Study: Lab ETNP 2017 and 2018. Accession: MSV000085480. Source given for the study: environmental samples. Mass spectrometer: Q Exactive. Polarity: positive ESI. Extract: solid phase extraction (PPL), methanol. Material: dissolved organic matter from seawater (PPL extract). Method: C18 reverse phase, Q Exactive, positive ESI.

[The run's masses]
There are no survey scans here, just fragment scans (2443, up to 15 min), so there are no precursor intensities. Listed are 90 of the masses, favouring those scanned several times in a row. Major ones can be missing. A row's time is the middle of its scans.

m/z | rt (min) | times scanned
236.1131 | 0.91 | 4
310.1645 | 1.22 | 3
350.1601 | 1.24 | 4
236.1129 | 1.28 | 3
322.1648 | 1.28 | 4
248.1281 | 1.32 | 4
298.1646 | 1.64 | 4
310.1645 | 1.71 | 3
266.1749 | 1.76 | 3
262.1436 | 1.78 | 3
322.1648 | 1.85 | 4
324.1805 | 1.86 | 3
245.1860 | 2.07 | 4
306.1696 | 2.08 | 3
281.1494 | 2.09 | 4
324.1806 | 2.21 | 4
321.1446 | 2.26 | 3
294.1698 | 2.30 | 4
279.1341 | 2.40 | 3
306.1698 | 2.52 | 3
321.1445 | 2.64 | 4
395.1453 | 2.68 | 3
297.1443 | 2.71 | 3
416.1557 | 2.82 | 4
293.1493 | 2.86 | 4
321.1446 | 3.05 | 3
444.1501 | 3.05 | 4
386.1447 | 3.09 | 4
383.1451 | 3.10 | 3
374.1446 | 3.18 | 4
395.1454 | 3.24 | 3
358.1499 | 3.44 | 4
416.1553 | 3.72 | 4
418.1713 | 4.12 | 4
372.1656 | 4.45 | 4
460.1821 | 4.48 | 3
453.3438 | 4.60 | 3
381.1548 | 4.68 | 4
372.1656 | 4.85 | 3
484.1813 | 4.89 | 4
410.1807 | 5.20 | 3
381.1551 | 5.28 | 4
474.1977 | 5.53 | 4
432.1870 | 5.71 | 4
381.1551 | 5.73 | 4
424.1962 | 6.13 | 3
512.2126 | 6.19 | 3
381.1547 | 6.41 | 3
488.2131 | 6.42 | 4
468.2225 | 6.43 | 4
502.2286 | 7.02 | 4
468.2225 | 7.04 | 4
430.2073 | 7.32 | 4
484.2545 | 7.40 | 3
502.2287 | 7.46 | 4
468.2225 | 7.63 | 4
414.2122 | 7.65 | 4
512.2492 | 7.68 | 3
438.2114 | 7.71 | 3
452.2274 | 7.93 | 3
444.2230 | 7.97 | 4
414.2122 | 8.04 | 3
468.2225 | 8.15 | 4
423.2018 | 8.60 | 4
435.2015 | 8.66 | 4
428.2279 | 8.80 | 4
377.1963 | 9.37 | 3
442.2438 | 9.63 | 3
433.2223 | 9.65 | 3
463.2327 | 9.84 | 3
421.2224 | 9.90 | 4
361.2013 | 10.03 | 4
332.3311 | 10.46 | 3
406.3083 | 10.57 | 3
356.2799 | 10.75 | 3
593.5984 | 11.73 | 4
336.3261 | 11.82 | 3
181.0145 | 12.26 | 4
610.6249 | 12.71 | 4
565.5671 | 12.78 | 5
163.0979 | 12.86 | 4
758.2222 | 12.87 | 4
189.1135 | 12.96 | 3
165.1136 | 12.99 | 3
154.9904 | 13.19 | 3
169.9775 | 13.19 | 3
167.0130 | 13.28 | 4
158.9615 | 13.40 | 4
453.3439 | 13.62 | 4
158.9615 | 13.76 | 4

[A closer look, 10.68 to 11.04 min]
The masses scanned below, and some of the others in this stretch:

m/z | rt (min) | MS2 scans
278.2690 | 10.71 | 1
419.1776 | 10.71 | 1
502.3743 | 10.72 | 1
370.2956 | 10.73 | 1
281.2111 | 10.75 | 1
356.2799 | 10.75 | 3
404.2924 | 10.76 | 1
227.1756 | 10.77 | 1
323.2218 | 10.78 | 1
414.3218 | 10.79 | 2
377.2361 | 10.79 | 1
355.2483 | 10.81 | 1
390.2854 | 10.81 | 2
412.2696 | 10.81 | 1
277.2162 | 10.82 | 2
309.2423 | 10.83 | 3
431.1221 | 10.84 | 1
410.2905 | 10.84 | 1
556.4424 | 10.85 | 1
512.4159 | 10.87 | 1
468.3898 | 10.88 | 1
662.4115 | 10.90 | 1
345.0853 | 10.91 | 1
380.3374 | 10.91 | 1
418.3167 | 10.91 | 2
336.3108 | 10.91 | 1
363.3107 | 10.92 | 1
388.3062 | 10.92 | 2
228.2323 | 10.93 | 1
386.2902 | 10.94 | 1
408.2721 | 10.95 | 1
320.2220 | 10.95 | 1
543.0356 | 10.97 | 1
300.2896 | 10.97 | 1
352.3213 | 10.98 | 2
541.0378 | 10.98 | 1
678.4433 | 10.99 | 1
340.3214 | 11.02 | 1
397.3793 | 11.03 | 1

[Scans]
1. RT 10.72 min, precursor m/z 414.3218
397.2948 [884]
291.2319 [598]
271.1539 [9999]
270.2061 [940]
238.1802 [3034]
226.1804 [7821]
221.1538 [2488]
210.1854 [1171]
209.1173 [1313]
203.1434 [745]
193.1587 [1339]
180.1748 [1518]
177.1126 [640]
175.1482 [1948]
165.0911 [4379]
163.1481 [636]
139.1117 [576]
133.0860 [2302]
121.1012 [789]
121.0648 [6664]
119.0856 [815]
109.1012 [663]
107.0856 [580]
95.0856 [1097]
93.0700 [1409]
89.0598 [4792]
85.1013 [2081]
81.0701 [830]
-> The ion is C23H44NO5+. Confidence 1.00.
Peak formulas, by exact mass: m/z 397.2948 C23H41O5+ | m/z 271.1539 C14H23O5+ | m/z 270.2061 C15H28NO3+ | m/z 238.1802 C14H24NO2+ | m/z 226.1804 C13H24NO2+ | m/z 221.1538 C14H21O2+ | m/z 210.1854 C13H24NO+ | m/z 209.1173 C12H17O3+ | m/z 203.1434 C14H19O+ | m/z 193.1587 C13H21O+ | m/z 180.1748 C12H22N+ | m/z 175.1482 C13H19+ | m/z 165.0911 C10H13O2+ | m/z 163.1481 C12H19+ | m/z 139.1117 C9H15O+ | m/z 121.1012 C9H13+ | m/z 121.0648 C8H9O+ | m/z 119.0856 C9H11+ | m/z 109.1012 C8H13+ | m/z 107.0856 C8H11+ | m/z 95.0856 C7H11+ | m/z 93.0700 C7H9+ | m/z 85.1013 C6H13+ | m/z 81.0701 C6H9+

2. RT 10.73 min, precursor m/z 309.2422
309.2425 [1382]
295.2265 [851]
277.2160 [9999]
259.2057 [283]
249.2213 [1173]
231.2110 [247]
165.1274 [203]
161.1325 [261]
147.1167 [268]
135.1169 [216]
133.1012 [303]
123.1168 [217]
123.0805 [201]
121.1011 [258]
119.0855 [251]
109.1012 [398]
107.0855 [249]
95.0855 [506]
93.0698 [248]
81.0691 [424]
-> Tentatively the lipid FA 18:3;O methyl ester (C19H32O3, [M+H]+). Confidence 0.70.
Peak formulas, by exact mass: m/z 309.2425 precursor | m/z 295.2265 C18H31O3+ | m/z 277.2160 C18H29O2+ | m/z 249.2213 C17H29O+ | m/z 95.0855 C7H11+ | m/z 81.0691 C6H9+

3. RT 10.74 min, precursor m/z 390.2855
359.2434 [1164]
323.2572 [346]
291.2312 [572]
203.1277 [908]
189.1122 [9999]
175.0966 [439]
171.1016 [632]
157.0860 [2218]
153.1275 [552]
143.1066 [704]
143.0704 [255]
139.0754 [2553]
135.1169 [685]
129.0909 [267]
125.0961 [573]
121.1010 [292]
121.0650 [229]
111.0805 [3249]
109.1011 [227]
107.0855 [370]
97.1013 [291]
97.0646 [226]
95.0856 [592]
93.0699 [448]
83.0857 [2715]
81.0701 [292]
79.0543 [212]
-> The ion is C20H40NO6+. Confidence 0.99.
Peak formulas, by exact mass: m/z 359.2434 C19H35O6+ | m/z 291.2312 C19H31O2+ | m/z 203.1277 C10H19O4+ | m/z 189.1122 C9H17O4+ | m/z 175.0966 C8H15O4+ | m/z 171.1016 C9H15O3+ | m/z 157.0860 C8H13O3+ | m/z 153.1275 C10H17O+ | m/z 143.1066 C8H15O2+ | m/z 139.0754 C8H11O2+ | m/z 135.1169 C10H15+ | m/z 125.0961 C8H13O+ | m/z 111.0805 C7H11O+ | m/z 95.0856 C7H11+ | m/z 93.0699 C7H9+ | m/z 83.0857 C6H11+

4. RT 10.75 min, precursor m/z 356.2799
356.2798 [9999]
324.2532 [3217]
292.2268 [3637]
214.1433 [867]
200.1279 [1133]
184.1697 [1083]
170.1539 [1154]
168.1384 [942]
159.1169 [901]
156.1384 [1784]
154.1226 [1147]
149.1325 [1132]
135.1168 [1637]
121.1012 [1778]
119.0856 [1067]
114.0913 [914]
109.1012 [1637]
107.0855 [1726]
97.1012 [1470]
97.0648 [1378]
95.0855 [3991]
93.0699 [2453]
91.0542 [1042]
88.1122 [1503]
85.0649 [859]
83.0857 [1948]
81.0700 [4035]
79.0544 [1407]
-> The ion is C20H38NO4+. Confidence 1.00.
Peak formulas, by exact mass: m/z 356.2798 precursor | m/z 324.2532 C19H34NO3+ | m/z 292.2268 C18H30NO2+ | m/z 214.1433 C11H20NO3+ | m/z 200.1279 C10H18NO3+ | m/z 184.1697 C11H22NO+ | m/z 170.1539 C10H20NO+ | m/z 168.1384 C10H18NO+ | m/z 159.1169 C12H15+ | m/z 156.1384 C9H18NO+ | m/z 154.1226 C9H16NO+ | m/z 149.1325 C11H17+ | m/z 135.1168 C10H15+ | m/z 121.1012 C9H13+ | m/z 119.0856 C9H11+ | m/z 114.0913 C6H12NO+ | m/z 109.1012 C8H13+ | m/z 107.0855 C8H11+ | m/z 97.1012 C7H13+ | m/z 97.0648 C6H9O+ | m/z 95.0855 C7H11+ | m/z 93.0699 C7H9+ | m/z 91.0542 C7H7+ | m/z 88.1122 C5H14N+ | m/z 85.0649 C5H9O+ | m/z 83.0857 C6H11+ | m/z 81.0700 C6H9+ | m/z 79.0544 C6H7+

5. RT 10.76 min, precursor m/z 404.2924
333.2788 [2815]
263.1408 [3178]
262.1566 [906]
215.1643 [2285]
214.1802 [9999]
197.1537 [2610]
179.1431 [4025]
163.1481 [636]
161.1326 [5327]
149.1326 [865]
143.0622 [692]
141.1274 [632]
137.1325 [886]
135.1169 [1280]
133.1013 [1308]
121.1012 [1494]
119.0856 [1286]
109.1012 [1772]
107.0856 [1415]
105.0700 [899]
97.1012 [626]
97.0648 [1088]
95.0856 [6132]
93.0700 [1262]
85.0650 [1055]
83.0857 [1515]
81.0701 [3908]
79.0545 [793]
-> By mass alone: 163.1481 C12H19+, 161.1326 C12H17+, 149.1326 C11H17+, 141.1274 C9H17O+, 137.1325 C10H17+, 135.1169 C10H15+, 133.1013 C10H13+, 121.1012 C9H13+, 119.0856 C9H11+, 109.1012 C8H13+, 107.0856 C8H11+, 105.0700 C8H9+, 97.1012 C7H13+, 97.0648 C6H9O+, 95.0856 C7H11+, 93.0700 C7H9+, 85.0650 C5H9O+, 83.0857 C6H11+, 81.0701 C6H9+, 79.0545 C6H7+. Ranked ion formulas (unconfirmed): C21H43NO4P+ 0.30. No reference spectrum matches.

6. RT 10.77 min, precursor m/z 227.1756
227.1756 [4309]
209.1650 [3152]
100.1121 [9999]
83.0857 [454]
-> The ion is C12H23N2O2+. Confidence 1.00.
Peak formulas, by exact mass: m/z 227.1756 precursor | m/z 209.1650 C12H21N2O+ | m/z 100.1121 C6H14N+ | m/z 83.0857 C6H11+

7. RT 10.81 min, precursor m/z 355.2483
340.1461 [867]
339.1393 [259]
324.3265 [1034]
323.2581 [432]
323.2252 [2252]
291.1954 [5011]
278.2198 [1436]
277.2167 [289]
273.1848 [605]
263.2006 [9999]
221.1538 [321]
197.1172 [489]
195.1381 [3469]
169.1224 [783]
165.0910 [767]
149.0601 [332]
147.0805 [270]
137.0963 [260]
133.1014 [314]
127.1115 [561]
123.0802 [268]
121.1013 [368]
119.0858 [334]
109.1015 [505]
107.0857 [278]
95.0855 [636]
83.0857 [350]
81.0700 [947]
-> Ion C20H35O5+, likely [M+H]+ of C20H34O5; structure open. Confidence 0.84.
Peak formulas, by exact mass: m/z 291.1954 C18H27O3+ | m/z 273.1848 C18H25O2+ | m/z 263.2006 C17H27O2+ | m/z 197.1172 C11H17O3+ | m/z 195.1381 C12H19O2+ | m/z 169.1224 C10H17O2+ | m/z 165.0910 C10H13O2+ | m/z 127.1115 C8H15O+ | m/z 109.1015 C8H13+ | m/z 95.0855 C7H11+ | m/z 81.0700 C6H9+

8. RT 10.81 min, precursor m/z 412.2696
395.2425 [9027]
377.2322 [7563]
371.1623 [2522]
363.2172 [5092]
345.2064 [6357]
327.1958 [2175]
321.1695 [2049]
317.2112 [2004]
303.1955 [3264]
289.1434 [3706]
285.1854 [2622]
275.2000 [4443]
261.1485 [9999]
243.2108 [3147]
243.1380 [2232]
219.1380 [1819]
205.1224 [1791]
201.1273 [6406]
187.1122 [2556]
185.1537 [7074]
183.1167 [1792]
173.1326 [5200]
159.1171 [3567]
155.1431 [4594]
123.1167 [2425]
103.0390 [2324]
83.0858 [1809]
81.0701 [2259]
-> Ion formula probably C22H38NO6+. Confidence 0.80.
Peak formulas, by exact mass: m/z 395.2425 C22H35O6+ | m/z 377.2322 C22H33O5+ | m/z 363.2172 C21H31O5+ | m/z 345.2064 C21H29O4+ | m/z 327.1958 C21H27O3+ | m/z 317.2112 C20H29O3+ | m/z 303.1955 C19H27O3+ | m/z 285.1854 C19H25O2+ | m/z 275.2000 C18H27O2+ | m/z 243.2108 C18H27+ | m/z 219.1380 C14H19O2+ | m/z 205.1224 C13H17O2+ | m/z 201.1273 C14H17O+ | m/z 187.1122 C13H15O+ | m/z 185.1537 C11H21O2+ | m/z 183.1167 C14H15+ | m/z 173.1326 C13H17+ | m/z 159.1171 C12H15+ | m/z 155.1431 C10H19O+ | m/z 123.1167 C9H15+ | m/z 103.0390 C4H7O3+ | m/z 83.0858 C6H11+ | m/z 81.0701 C6H9+

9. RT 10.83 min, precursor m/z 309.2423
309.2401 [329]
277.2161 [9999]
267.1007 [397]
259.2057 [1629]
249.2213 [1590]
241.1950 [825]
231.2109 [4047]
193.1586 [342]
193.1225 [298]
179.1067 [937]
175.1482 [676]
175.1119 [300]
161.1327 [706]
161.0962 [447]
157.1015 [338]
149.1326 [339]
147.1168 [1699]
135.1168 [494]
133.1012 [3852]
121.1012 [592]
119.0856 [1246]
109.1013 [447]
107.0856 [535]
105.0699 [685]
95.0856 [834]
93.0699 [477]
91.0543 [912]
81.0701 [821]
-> Level 3: related to the [M+H]+ ion of Methyl jasmonate, CCC=CCC1C(=O)CCC1CC(=O)OC, with +C6H12 (+84.0939 Da). Ion C19H33O3+, neutral C19H32O3. The link is tentative.
Peak formulas, by exact mass: m/z 309.2401 precursor | m/z 277.2161 C18H29O2+ | m/z 259.2057 C18H27O+ | m/z 249.2213 C17H29O+ | m/z 231.2109 C17H27+ | m/z 193.1586 C13H21O+ | m/z 193.1225 C12H17O2+ | m/z 175.1482 C13H19+ | m/z 161.1327 C12H17+ | m/z 149.1326 C11H17+ | m/z 147.1168 C11H15+ | m/z 133.1012 C10H13+ | m/z 121.1012 C9H13+ | m/z 119.0856 C9H11+ | m/z 109.1013 C8H13+ | m/z 107.0856 C8H11+ | m/z 105.0699 C8H9+ | m/z 95.0856 C7H11+ | m/z 93.0699 C7H9+ | m/z 91.0543 C7H7+ | m/z 81.0701 C6H9+

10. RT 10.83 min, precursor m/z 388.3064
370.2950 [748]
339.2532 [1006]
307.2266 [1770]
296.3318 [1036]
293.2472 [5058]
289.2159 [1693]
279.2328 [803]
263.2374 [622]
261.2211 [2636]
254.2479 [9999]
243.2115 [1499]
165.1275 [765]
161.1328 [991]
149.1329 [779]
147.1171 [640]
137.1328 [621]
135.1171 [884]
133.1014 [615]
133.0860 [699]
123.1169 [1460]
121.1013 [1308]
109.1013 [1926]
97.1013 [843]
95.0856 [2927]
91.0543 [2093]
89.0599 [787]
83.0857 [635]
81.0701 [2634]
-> The ion is C21H42NO5+. Confidence 0.99.
Peak formulas, by exact mass: m/z 370.2950 C21H40NO4+ | m/z 339.2532 C20H35O4+ | m/z 307.2266 C19H31O3+ | m/z 293.2472 C19H33O2+ | m/z 289.2159 C19H29O2+ | m/z 279.2328 C18H31O2+ | m/z 263.2374 C18H31O+ | m/z 261.2211 C18H29O+ | m/z 254.2479 C16H32NO+ | m/z 243.2115 C18H27+ | m/z 165.1275 C11H17O+ | m/z 161.1328 C12H17+ | m/z 149.1329 C11H17+ | m/z 147.1171 C11H15+ | m/z 137.1328 C10H17+ | m/z 135.1171 C10H15+ | m/z 133.1014 C10H13+ | m/z 123.1169 C9H15+ | m/z 121.1013 C9H13+ | m/z 109.1013 C8H13+ | m/z 97.1013 C7H13+ | m/z 95.0856 C7H11+ | m/z 91.0543 C7H7+ | m/z 83.0857 C6H11+ | m/z 81.0701 C6H9+

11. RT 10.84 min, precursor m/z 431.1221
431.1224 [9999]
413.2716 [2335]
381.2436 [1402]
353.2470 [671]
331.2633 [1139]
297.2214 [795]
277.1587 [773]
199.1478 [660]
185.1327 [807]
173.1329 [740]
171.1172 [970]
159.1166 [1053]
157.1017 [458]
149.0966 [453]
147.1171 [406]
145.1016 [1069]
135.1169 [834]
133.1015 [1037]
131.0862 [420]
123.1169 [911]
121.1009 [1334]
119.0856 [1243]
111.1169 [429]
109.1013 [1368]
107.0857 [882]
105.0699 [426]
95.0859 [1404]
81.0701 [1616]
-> By mass alone: 173.1329 C13H17+, 171.1172 C13H15+, 159.1166 C12H15+, 157.1017 C12H13+, 149.0966 C10H13O+, 147.1171 C11H15+, 145.1016 C11H13+, 135.1169 C10H15+, 133.1015 C10H13+, 131.0862 C10H11+, 123.1169 C9H15+, 121.1009 C9H13+, 119.0856 C9H11+, 111.1169 C8H15+, 109.1013 C8H13+, 107.0857 C8H11+, 105.0699 C8H9+, 95.0859 C7H11+, 81.0701 C6H9+. Formula: undetermined. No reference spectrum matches.

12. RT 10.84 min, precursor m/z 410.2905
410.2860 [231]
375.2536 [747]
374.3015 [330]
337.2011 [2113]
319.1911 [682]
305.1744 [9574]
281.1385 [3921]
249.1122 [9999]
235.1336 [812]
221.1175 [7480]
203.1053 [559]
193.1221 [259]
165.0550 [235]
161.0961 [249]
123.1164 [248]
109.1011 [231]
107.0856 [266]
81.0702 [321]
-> Ion C23H40NO5+, likely [M+NH4]+ of C23H36O5; structure open. Much of the strong signal is not assigned to this ion.

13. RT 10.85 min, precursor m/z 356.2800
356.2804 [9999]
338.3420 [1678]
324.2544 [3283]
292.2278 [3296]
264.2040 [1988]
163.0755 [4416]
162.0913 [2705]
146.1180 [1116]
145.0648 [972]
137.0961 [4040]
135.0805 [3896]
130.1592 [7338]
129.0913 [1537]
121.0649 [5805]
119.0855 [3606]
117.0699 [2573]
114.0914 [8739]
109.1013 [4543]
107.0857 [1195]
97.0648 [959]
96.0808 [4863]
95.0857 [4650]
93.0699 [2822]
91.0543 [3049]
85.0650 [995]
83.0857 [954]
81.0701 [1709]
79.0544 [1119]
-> The ion is C20H38NO4+. Confidence 0.97.
Peak formulas, by exact mass: m/z 356.2804 precursor | m/z 324.2544 C19H34NO3+ | m/z 292.2278 C18H30NO2+ | m/z 163.0755 C10H11O2+ | m/z 162.0913 C10H12NO+ | m/z 146.1180 C7H16NO2+ | m/z 145.0648 C10H9O+ | m/z 137.0961 C9H13O+ | m/z 135.0805 C9H11O+ | m/z 130.1592 C8H20N+ | m/z 129.0913 C7H13O2+ | m/z 121.0649 C8H9O+ | m/z 119.0855 C9H11+ | m/z 117.0699 C9H9+ | m/z 114.0914 C6H12NO+ | m/z 109.1013 C8H13+ | m/z 107.0857 C8H11+ | m/z 97.0648 C6H9O+ | m/z 96.0808 C6H10N+ | m/z 95.0857 C7H11+ | m/z 93.0699 C7H9+ | m/z 91.0543 C7H7+ | m/z 85.0650 C5H9O+ | m/z 83.0857 C6H11+ | m/z 81.0701 C6H9+ | m/z 79.0544 C6H7+

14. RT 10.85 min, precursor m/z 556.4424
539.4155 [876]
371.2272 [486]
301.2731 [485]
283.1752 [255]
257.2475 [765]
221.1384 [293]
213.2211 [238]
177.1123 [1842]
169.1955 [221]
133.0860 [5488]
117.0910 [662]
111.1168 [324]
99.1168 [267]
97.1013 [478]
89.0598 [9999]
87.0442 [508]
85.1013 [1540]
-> Tentatively Octaethylene glycol monododecyl ether, CCCCCCCCCCCCOCCOCCOCCOCCOCCOCCOCCOCCO or a related isomer (C28H58O9, [M+NH4]+). Confidence 0.58.
Peak formulas, by exact mass: m/z 539.4155 C28H59O9+ | m/z 371.2272 C16H35O9+ | m/z 301.2731 C18H37O3+ | m/z 257.2475 C16H33O2+ | m/z 177.1123 C8H17O4+ | m/z 133.0860 C6H13O3+ | m/z 117.0910 C6H13O2+ | m/z 97.1013 C7H13+ | m/z 89.0598 C4H9O2+ | m/z 87.0442 C4H7O2+ | m/z 85.1013 C6H13+

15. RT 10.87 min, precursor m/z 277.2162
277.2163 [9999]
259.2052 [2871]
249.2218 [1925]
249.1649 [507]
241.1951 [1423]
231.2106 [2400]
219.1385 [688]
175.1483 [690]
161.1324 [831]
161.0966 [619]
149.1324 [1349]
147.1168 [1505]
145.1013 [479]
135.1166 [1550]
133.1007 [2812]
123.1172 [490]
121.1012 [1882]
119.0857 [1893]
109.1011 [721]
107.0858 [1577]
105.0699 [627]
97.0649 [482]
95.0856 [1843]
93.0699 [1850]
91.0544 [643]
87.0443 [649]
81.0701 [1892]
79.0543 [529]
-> The ion is C18H29O2+. Confidence 1.00.
Peak formulas, by exact mass: m/z 277.2163 precursor | m/z 259.2052 C18H27O+ | m/z 249.2218 C17H29O+ | m/z 241.1951 C18H25+ | m/z 231.2106 C17H27+ | m/z 219.1385 C14H19O2+ | m/z 175.1483 C13H19+ | m/z 161.1324 C12H17+ | m/z 161.0966 C11H13O+ | m/z 149.1324 C11H17+ | m/z 147.1168 C11H15+ | m/z 145.1013 C11H13+ | m/z 135.1166 C10H15+ | m/z 133.1007 C10H13+ | m/z 123.1172 C9H15+ | m/z 121.1012 C9H13+ | m/z 119.0857 C9H11+ | m/z 109.1011 C8H13+ | m/z 107.0858 C8H11+ | m/z 105.0699 C8H9+ | m/z 97.0649 C6H9O+ | m/z 95.0856 C7H11+ | m/z 93.0699 C7H9+ | m/z 91.0544 C7H7+ | m/z 87.0443 C4H7O2+ | m/z 81.0701 C6H9+ | m/z 79.0543 C6H7+

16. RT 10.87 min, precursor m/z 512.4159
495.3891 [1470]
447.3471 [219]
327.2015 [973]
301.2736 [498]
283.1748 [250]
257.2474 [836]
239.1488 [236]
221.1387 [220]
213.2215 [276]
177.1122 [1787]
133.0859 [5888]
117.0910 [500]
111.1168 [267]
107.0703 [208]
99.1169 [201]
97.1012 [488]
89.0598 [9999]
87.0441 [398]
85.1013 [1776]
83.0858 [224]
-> [M+NH4]+ of C26H54O8; probably Dodecylheptaglycol, CCCCCCCCCCCCOCCOCCOCCOCCOCCOCCOCCO or a near isomer. Confidence 0.70.
Peak formulas, by exact mass: m/z 495.3891 C26H55O8+ | m/z 327.2015 C14H31O8+ | m/z 257.2474 C16H33O2+ | m/z 177.1122 C8H17O4+ | m/z 133.0859 C6H13O3+ | m/z 117.0910 C6H13O2+ | m/z 97.1012 C7H13+ | m/z 89.0598 C4H9O2+ | m/z 85.1013 C6H13+

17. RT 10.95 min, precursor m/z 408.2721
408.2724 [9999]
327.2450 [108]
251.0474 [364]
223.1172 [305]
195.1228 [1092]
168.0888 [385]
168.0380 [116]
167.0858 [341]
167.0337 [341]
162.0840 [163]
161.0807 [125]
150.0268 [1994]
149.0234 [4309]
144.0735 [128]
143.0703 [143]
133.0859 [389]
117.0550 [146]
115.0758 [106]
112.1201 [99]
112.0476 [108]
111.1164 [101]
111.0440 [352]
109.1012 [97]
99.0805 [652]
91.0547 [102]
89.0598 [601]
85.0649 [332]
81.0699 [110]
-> Ion formula probably C21H39NNaO5+. A better scan would help confirm this. Confidence 0.72.
Peak formulas, by exact mass: m/z 408.2724 precursor | m/z 195.1228 C8H19O5+ | m/z 167.0858 C13H11+ | m/z 167.0337 C8H7O4+ | m/z 149.0234 C8H5O3+ | m/z 111.0440 C6H7O2+ | m/z 99.0805 C6H11O+ | m/z 85.0649 C5H9O+

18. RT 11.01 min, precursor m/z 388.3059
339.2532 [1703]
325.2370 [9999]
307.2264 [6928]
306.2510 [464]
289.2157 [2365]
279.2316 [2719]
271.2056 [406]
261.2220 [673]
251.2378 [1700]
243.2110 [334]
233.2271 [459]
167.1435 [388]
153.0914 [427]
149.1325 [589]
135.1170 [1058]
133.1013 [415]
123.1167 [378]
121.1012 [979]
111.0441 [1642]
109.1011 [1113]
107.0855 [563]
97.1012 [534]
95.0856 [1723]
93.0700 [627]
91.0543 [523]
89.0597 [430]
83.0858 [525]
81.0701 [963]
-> The ion is C21H42NO5+. Confidence 1.00.
Peak formulas, by exact mass: m/z 339.2532 C20H35O4+ | m/z 325.2370 C19H33O4+ | m/z 307.2264 C19H31O3+ | m/z 289.2157 C19H29O2+ | m/z 279.2316 C18H31O2+ | m/z 271.2056 C19H27O+ | m/z 261.2220 C18H29O+ | m/z 251.2378 C17H31O+ | m/z 153.0914 C9H13O2+ | m/z 149.1325 C11H17+ | m/z 135.1170 C10H15+ | m/z 133.1013 C10H13+ | m/z 121.1012 C9H13+ | m/z 111.0441 C6H7O2+ | m/z 109.1011 C8H13+ | m/z 107.0855 C8H11+ | m/z 97.1012 C7H13+ | m/z 95.0856 C7H11+ | m/z 93.0700 C7H9+ | m/z 91.0543 C7H7+ | m/z 83.0858 C6H11+ | m/z 81.0701 C6H9+

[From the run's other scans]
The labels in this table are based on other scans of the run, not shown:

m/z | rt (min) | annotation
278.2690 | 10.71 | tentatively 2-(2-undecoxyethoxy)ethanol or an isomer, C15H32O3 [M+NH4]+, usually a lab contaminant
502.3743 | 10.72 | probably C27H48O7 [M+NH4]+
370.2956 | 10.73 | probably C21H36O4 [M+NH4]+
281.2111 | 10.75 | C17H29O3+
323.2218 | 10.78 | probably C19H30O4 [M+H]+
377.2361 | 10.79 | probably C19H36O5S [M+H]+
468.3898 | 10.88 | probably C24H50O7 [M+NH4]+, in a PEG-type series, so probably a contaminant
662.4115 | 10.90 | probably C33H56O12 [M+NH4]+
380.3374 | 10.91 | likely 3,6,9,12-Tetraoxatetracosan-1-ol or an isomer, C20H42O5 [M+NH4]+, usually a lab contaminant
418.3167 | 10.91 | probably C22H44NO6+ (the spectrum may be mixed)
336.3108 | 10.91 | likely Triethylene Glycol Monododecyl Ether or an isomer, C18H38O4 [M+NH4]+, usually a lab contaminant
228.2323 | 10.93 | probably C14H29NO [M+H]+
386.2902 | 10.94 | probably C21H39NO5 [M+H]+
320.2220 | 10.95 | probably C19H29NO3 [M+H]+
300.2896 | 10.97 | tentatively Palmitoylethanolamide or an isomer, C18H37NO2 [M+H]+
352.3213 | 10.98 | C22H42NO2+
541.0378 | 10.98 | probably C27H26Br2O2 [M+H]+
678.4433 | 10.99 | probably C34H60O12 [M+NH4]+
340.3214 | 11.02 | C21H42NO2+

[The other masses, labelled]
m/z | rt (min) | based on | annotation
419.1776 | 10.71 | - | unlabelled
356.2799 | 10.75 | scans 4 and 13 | C20H38NO4+
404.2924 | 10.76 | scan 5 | unlabelled
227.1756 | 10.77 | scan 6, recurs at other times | C12H23N2O2+ (perhaps background, or a peak's tail)
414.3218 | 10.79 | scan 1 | C23H44NO5+
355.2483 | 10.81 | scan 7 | probably C20H34O5 [M+H]+
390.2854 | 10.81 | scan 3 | C20H40NO6+
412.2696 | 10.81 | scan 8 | tentatively C22H38NO6+
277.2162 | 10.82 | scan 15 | C18H29O2+
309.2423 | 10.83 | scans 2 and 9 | tentatively FA 18:3;O methyl ester, C19H32O3 [M+H]+
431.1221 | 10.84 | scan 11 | unlabelled
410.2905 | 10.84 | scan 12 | probably C23H36O5 [M+NH4]+ (the spectrum may be mixed)
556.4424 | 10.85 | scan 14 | tentatively Octaethylene glycol monododecyl ether or an isomer, C28H58O9 [M+NH4]+, usually a lab contaminant
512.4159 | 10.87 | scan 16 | likely Dodecylheptaglycol or an isomer, C26H54O8 [M+NH4]+, usually a lab contaminant
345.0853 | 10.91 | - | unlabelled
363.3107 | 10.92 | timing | probably [M+H]+ of the molecule that gives 380.3374 (likely 3,6,9,12-Tetraoxatetracosan-1-ol or an isomer), usually a lab contaminant
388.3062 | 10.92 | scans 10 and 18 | C21H42NO5+
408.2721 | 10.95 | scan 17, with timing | probably [M+Na]+ of the molecule that gives 386.2902 (C21H39NO5)
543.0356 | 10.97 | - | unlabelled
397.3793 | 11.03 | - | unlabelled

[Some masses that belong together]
- At 10.91 min, 2 masses probably come from one molecule, likely 3,6,9,12-Tetraoxatetracosan-1-ol or an isomer (C20H42O5), usually a lab contaminant: 380.3374 [M+NH4]+ and 363.3107 [M+H]+.
- At 10.94 min, 2 masses probably come from one molecule, C21H39NO5: 386.2902 [M+H]+ and 408.2721 [M+Na]+.